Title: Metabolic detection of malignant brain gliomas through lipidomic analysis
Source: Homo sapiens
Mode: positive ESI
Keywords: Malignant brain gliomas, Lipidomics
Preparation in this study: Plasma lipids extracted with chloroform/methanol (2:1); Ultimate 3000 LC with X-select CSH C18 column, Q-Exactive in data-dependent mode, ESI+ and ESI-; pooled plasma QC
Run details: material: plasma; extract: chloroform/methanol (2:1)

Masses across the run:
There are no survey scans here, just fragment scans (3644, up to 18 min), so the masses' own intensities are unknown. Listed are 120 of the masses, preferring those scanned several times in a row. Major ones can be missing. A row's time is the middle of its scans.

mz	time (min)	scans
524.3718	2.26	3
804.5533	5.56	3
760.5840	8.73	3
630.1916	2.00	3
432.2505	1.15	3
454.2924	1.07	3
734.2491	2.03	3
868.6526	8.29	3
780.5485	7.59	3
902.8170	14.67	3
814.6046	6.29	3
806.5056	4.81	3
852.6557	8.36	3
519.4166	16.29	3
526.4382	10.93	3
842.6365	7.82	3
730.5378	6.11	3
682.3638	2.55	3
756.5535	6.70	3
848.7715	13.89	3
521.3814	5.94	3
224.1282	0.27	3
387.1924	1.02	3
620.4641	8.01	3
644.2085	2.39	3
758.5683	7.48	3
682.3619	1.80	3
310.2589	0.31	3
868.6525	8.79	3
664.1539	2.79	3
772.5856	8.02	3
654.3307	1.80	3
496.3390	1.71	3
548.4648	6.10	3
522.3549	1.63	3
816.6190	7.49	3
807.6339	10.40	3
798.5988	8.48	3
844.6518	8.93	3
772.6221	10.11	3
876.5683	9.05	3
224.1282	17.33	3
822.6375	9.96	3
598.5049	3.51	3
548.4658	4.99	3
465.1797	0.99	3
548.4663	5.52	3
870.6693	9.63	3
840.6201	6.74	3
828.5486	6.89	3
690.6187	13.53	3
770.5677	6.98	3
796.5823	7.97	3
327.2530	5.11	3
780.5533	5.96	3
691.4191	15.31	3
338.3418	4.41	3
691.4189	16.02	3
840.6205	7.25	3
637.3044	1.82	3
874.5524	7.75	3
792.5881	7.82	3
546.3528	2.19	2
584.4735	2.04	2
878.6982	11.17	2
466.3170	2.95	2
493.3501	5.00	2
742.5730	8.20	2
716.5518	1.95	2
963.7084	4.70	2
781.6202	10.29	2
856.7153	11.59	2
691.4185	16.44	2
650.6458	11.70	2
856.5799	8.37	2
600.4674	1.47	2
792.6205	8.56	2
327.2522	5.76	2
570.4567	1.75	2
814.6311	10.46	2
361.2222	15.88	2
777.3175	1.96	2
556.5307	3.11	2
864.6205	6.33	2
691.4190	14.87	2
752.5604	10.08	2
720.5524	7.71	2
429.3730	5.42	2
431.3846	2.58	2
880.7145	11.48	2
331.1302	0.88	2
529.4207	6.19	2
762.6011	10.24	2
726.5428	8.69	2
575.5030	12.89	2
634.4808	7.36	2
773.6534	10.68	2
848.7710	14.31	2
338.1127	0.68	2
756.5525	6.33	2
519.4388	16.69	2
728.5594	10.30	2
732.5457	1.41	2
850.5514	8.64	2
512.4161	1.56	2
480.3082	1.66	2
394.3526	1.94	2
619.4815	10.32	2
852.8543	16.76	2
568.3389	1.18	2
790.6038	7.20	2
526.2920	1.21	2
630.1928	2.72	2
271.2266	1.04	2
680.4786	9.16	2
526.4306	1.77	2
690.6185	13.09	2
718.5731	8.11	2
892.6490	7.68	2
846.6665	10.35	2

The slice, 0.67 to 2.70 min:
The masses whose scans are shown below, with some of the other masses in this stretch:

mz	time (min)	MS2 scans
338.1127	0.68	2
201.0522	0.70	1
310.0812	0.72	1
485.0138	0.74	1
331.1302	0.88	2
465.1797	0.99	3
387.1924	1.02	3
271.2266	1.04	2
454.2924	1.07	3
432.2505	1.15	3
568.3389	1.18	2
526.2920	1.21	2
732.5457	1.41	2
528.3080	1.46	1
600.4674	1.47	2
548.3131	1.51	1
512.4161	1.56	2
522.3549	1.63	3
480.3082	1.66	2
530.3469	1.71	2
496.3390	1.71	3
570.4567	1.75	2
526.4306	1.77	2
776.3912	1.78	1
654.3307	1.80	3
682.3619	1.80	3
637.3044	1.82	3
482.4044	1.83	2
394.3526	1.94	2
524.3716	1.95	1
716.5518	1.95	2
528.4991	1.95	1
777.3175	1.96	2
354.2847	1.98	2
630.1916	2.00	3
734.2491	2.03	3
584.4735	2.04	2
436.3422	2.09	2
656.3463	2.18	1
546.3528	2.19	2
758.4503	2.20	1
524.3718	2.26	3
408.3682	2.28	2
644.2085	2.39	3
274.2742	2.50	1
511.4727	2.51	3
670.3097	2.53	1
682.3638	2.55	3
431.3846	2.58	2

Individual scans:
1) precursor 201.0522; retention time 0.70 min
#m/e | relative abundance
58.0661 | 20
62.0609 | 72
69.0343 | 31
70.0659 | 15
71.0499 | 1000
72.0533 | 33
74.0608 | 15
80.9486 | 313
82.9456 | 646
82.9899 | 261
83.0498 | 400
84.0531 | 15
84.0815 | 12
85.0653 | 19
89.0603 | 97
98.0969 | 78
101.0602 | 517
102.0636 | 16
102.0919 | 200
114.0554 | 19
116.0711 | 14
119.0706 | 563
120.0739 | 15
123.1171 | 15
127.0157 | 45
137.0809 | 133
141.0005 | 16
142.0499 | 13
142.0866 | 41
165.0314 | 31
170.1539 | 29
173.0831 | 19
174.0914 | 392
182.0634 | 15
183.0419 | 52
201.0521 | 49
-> [M+H]+ of C5H13O6P; best candidate, uncertain: OCC(CO)(CO)COP(O)O. Confidence 0.69.
Chance of each structure for C5H13O6P [M+H]+:
  OCC(CO)(CO)COP(O)O: 0.69
  not listed: 0.31
Peaks:
  71.0499 C4H7O+
  82.9899 H4O3P+
  83.0498 C5H7O+
  89.0603 C4H9O2+
  101.0602 C5H9O2+
  119.0706 C5H11O3+
  127.0157 C2H8O4P+
  183.0419 C5H12O5P+
  201.0521 C5H14O6P+ precursor

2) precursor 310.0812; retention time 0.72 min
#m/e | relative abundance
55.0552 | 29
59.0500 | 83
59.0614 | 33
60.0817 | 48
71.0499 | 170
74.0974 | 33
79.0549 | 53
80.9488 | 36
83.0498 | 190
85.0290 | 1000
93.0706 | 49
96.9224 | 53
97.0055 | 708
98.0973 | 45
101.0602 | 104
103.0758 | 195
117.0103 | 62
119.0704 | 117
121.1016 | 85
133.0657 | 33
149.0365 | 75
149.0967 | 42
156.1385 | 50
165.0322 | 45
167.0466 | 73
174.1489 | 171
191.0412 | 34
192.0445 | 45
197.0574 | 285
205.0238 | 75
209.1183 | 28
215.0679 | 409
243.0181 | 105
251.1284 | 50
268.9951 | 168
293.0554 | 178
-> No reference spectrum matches. Formula: undetermined. Neutral losses: NH3 to 293.0554. By mass alone: 119.0704 C5H11O3+, 85.0290 C4H5O2+, 79.0549 C6H7+, 71.0499 C4H7O+, 59.0500 C3H7O+. Commonly read as 85.0290 (the acylcarnitine marker), though other structures fit.

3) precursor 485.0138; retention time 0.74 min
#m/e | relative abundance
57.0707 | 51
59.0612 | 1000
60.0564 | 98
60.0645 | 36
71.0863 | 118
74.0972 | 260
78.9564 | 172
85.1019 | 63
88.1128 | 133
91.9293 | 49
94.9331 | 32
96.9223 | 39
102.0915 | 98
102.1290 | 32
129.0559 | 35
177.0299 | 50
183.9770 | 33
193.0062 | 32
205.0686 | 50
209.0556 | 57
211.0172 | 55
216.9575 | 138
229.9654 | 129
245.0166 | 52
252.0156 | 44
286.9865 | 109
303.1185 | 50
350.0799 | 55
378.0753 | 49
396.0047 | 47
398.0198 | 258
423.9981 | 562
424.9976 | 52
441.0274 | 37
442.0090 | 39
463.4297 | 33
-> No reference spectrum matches. Formula: undetermined. By mass alone: 88.1128 C5H14N+, 85.1019 C6H13+, 74.0972 C4H12N+, 71.0863 C5H11+, 59.0612 C2H7N2+, 57.0707 C4H9+.

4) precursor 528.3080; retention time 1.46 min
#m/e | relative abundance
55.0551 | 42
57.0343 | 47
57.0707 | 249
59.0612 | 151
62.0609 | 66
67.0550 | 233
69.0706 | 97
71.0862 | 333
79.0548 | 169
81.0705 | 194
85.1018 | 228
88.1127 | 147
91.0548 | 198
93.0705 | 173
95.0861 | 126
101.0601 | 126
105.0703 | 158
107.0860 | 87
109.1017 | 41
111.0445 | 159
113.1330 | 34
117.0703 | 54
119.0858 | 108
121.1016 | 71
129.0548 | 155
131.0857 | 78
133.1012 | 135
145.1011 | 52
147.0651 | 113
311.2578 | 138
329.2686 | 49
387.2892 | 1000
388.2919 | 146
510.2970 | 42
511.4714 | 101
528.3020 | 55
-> LPE 22:5, C27H46NO7P, [M+H]+; lysophosphatidylethanolamine by its class-specific fragments.
Peaks:
  55.0551 C4H7+
  57.0343 C3H5O+
  57.0707 C4H9+
  62.0609 C2H8NO+
  67.0550 C5H7+
  69.0706 C5H9+
  71.0862 C5H11+
  79.0548 C6H7+
  81.0705 C6H9+
  85.1018 C6H13+
  88.1127 C5H14N+
  91.0548 C7H7+
  93.0705 C7H9+
  95.0861 C7H11+
  101.0601 C5H9O2+
  105.0703 C8H9+
  107.0860 C8H11+
  109.1017 C8H13+
  111.0445 C6H7O2+
  117.0703 C9H9+
  119.0858 C9H11+
  121.1016 C9H13+
  129.0548 C6H9O3+
  131.0857 C10H11+
  133.1012 C10H13+
  145.1011 C11H13+
  147.0651 C6H11O4+
  311.2578 C19H35O3+
  329.2686 C19H37O4+
  387.2892 C25H39O3+
  510.2970 C27H45NO6P+

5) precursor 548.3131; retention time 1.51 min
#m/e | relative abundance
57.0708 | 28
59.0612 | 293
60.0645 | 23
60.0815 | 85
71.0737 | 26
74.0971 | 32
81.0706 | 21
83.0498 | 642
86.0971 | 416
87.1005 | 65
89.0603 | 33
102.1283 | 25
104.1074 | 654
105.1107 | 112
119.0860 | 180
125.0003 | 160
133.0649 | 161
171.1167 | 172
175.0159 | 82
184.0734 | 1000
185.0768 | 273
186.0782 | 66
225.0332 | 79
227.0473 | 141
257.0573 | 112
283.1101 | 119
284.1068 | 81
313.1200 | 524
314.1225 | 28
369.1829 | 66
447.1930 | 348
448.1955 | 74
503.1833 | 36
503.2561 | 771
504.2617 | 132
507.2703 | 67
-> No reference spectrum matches. Formula: undetermined. Neutral losses: C2H7N to 503.2561. By mass alone: 119.0860 C9H11+, 104.1074 C5H14NO+, 86.0971 C5H12N+, 60.0815 C3H10N+, 59.0612 C2H7N2+. Commonly read as 104.1074 (choline), though other structures fit.

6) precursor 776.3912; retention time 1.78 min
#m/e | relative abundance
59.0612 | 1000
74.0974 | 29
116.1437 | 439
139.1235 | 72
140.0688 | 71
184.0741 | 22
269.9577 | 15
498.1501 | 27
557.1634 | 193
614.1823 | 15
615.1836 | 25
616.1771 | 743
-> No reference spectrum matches. Formula: undetermined. By mass alone: 139.1235 C8H15N2+, 116.1437 C7H18N+, 59.0612 C2H7N2+.

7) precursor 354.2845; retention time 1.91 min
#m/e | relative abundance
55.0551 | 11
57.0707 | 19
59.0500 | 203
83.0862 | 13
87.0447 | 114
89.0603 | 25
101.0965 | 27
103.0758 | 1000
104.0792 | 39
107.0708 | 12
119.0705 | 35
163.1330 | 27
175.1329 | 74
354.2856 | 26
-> Likely formula C17H36O6 ([M+NH4]+, ion C17H40NO6+). Confidence 0.95. Class: Organooxygen compounds.
Chance of each structure for C17H36O6 [M+NH4]+:
  CCCCOCCOCCOCOCCOCCOCCCC: 0.42
  not listed: 0.58
Peaks:
  59.0500 C3H7O+
  87.0447 C4H7O2+
  103.0758 C5H11O2+
  175.1329 C9H19O3+
  354.2856 C17H40NO6+ precursor

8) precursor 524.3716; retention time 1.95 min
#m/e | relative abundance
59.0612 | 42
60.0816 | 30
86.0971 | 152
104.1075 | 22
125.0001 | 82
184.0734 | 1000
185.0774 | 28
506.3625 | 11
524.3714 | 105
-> Lipid: LPC 18:0 (C26H54NO7P, [M+H]+). The spectrum gives chain length, not branching or attachment site.
Peaks:
  86.0971 C5H12N+
  125.0001 C2H6O4P+
  184.0734 C5H15NO4P+
  524.3714 C26H55NO7P+ precursor

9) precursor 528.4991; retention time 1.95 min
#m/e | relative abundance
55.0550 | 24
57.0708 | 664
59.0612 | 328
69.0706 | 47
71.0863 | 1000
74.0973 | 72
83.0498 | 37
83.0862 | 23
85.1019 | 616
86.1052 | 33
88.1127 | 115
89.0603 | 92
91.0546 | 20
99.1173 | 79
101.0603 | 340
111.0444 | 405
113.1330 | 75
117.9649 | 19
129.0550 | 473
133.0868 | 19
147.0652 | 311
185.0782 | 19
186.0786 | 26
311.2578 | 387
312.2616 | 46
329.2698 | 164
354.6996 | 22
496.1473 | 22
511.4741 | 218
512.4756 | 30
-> Composition C32H66NO4+; not identified further. Confidence 0.95. Class: Fatty Acyls.
Peaks:
  57.0708 C4H9+
  69.0706 C5H9+
  71.0863 C5H11+
  85.1019 C6H13+
  99.1173 C7H15+
  101.0603 C5H9O2+
  111.0444 C6H7O2+
  113.1330 C8H17+
  129.0550 C6H9O3+
  147.0652 C6H11O4+
  329.2698 C19H37O4+
  511.4741 C32H63O4+

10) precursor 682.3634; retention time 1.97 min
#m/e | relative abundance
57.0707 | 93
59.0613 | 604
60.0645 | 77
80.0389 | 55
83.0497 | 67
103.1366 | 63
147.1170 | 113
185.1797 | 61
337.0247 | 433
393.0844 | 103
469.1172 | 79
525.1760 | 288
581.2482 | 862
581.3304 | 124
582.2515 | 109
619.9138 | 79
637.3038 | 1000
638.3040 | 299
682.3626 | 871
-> C37H45FN9O3+ fits the precursor's mass; [M+H]+ of C37H44FN9O3. Structure not assigned.
Peaks:
  57.0707 C4H9+
  59.0613 C2H7N2+
  83.0497 C5H7O+
  147.1170 C11H15+
  469.1172 C23H14FN8O3+
  581.2482 C31H30FN8O3+
  637.3038 C35H38FN8O3+
  638.3040 C34H37FN9O3+
  682.3626 C37H45FN9O3+ precursor

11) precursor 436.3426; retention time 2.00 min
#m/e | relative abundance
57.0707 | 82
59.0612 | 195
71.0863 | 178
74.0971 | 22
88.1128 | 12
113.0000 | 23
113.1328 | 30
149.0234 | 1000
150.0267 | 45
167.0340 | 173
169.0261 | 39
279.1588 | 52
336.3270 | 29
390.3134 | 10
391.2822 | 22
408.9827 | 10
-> Likely formula C26H42O4 ([M+NH4]+, ion C26H46NO4+). Confidence 0.95. Class: Benzene and substituted derivatives.
Peaks:
  57.0707 C4H9+
  71.0863 C5H11+
  149.0234 C8H5O3+
  167.0340 C8H7O4+
  279.1588 C16H23O4+

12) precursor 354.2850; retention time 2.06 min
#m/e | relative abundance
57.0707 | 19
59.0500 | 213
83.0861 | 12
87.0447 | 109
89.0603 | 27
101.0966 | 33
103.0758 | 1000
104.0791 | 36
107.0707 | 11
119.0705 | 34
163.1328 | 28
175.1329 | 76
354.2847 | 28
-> Likely formula C17H36O6 ([M+NH4]+, ion C17H40NO6+). Confidence 0.95.
Chance of each structure for C17H36O6 [M+NH4]+:
  CCCCOCCOCCOCOCCOCCOCCCC: 0.42
  not listed: 0.58
Peaks:
  59.0500 C3H7O+
  87.0447 C4H7O2+
  103.0758 C5H11O2+
  175.1329 C9H19O3+
  354.2847 C17H40NO6+ precursor

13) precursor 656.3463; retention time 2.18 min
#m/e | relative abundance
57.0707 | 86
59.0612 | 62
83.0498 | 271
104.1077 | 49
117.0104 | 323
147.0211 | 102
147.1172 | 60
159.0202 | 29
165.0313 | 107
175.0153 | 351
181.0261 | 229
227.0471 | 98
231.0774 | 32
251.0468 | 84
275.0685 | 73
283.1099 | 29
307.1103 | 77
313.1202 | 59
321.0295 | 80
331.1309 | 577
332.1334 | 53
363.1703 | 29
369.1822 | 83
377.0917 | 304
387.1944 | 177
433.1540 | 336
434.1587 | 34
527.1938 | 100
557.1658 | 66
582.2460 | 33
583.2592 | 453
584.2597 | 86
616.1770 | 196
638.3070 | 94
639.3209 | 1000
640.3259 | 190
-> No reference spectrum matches. Formula: undetermined. Neutral losses: NH3 to 639.3209. By mass alone: 147.1172 C11H15+, 83.0498 C5H7O+, 59.0612 C2H7N2+, 57.0707 C4H9+.

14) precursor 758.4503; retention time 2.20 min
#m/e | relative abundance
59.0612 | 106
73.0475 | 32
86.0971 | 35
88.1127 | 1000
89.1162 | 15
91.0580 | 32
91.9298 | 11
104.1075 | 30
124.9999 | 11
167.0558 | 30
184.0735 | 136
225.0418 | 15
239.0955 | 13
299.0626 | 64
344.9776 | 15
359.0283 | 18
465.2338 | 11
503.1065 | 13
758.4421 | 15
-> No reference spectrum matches. Formula: undetermined. By mass alone: 88.1127 C5H14N+, 59.0612 C2H7N2+.

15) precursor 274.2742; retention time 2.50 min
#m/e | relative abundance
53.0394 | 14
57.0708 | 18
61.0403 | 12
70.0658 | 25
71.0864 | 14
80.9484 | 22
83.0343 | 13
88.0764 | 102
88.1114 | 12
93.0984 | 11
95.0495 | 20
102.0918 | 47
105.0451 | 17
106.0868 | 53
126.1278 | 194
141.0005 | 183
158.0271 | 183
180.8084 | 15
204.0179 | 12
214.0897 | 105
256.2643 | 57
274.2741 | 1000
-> Composition C16H36NO2+; not identified further.

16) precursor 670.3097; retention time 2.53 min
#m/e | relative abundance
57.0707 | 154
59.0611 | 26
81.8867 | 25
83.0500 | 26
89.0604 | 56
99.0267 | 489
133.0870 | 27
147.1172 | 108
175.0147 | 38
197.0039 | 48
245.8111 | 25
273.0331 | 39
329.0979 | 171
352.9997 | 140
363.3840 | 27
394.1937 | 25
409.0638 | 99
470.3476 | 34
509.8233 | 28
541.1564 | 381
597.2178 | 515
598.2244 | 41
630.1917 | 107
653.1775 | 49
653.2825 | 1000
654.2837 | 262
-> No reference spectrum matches. Formula: undetermined. By mass alone: 147.1172 C11H15+, 89.0604 C4H9O2+, 57.0707 C4H9+.

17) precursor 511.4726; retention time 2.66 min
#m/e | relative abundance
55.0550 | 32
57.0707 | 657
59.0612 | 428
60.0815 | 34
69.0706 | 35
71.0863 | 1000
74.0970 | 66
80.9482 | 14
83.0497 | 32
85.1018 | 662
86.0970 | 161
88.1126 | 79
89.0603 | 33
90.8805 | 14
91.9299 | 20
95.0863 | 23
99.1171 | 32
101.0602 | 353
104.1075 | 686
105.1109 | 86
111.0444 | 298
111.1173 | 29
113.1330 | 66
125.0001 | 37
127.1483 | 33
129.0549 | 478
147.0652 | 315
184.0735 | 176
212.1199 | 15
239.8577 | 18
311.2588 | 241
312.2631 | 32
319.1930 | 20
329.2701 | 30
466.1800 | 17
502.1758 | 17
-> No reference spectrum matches. Formula: undetermined. By mass alone: 113.1330 C8H17+, 104.1075 C5H14NO+, 88.1126 C5H14N+, 86.0970 C5H12N+, 85.1018 C6H13+, 74.0970 C4H12N+, 71.0863 C5H11+, 59.0612 C2H7N2+, 57.0707 C4H9+. Commonly read as 104.1075 (choline), though other structures fit.

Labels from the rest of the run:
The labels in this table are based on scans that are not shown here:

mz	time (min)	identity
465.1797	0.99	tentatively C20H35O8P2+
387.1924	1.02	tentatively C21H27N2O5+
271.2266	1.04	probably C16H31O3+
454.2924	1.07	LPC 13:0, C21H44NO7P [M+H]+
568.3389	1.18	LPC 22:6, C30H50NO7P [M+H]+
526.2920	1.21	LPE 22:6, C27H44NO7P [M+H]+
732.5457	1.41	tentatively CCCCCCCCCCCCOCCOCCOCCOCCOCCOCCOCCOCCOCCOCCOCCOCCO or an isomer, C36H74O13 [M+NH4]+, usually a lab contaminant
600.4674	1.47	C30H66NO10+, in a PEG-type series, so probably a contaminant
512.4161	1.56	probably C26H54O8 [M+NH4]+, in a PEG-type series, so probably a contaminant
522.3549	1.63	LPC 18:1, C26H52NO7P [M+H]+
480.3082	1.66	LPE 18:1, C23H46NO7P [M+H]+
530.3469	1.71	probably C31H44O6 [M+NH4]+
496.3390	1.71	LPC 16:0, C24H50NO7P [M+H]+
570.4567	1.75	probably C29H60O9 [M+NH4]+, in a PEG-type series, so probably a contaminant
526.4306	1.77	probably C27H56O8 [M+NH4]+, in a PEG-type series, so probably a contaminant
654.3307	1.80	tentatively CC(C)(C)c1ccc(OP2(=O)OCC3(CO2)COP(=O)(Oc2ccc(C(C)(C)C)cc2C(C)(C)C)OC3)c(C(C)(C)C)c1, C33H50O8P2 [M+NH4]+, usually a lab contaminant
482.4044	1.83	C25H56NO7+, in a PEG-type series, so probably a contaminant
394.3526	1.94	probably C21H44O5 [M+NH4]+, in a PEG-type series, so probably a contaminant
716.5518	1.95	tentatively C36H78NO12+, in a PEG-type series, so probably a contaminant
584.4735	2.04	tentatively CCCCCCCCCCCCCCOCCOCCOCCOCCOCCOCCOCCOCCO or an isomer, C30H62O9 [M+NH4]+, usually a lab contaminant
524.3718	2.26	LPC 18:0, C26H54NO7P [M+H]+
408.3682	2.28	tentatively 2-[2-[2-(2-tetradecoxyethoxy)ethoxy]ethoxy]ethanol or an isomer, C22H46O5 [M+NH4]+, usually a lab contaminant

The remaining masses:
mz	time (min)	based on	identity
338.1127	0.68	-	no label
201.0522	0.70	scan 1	tentatively OCC(CO)(CO)COP(O)O, C5H13O6P [M+H]+, usually a lab contaminant
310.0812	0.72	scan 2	no label
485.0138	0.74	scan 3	no label
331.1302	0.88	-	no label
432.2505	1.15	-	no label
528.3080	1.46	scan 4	LPE 22:5, C27H46NO7P [M+H]+
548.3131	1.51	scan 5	no label
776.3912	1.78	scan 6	no label
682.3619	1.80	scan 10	probably C37H44FN9O3 [M+H]+
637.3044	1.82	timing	probably [M+H]+ of the molecule that gives 654.3307 (C33H50O8P2), usually a lab contaminant
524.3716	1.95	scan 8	LPC 18:0, C26H54NO7P [M+H]+
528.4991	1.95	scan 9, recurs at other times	C32H66NO4+ (perhaps background, or a peak's tail)
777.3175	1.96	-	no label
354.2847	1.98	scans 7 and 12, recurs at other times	probably C17H36O6 [M+NH4]+ (perhaps background, or a peak's tail)
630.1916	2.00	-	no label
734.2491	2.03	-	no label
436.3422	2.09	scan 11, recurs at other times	probably C26H42O4 [M+NH4]+ (perhaps background, or a peak's tail)
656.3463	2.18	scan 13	no label
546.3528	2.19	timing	probably [M+Na]+ of the molecule that gives 524.3718 (LPC 18:0)
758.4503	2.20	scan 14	no label
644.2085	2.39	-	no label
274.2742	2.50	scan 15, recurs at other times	probably C16H36NO2+ (perhaps background, or a peak's tail)
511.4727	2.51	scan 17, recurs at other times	no label (perhaps background, or a peak's tail)
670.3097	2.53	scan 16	no label
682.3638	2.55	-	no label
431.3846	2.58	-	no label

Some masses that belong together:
- At 1.80 min, 2 masses probably come from one molecule, tentatively CC(C)(C)c1ccc(OP2(=O)OCC3(CO2)COP(=O)(Oc2ccc(C(C)(C)C)cc2C(C)(C)C)OC3)c(C(C)(C)C)c1 (C33H50O8P2), usually a lab contaminant: 654.3307 [M+NH4]+ and 637.3044 [M+H]+.
- At 2.26 min, 2 masses probably come from one molecule, LPC 18:0 (C26H54NO7P): 524.3718 [M+H]+ and 546.3528 [M+Na]+.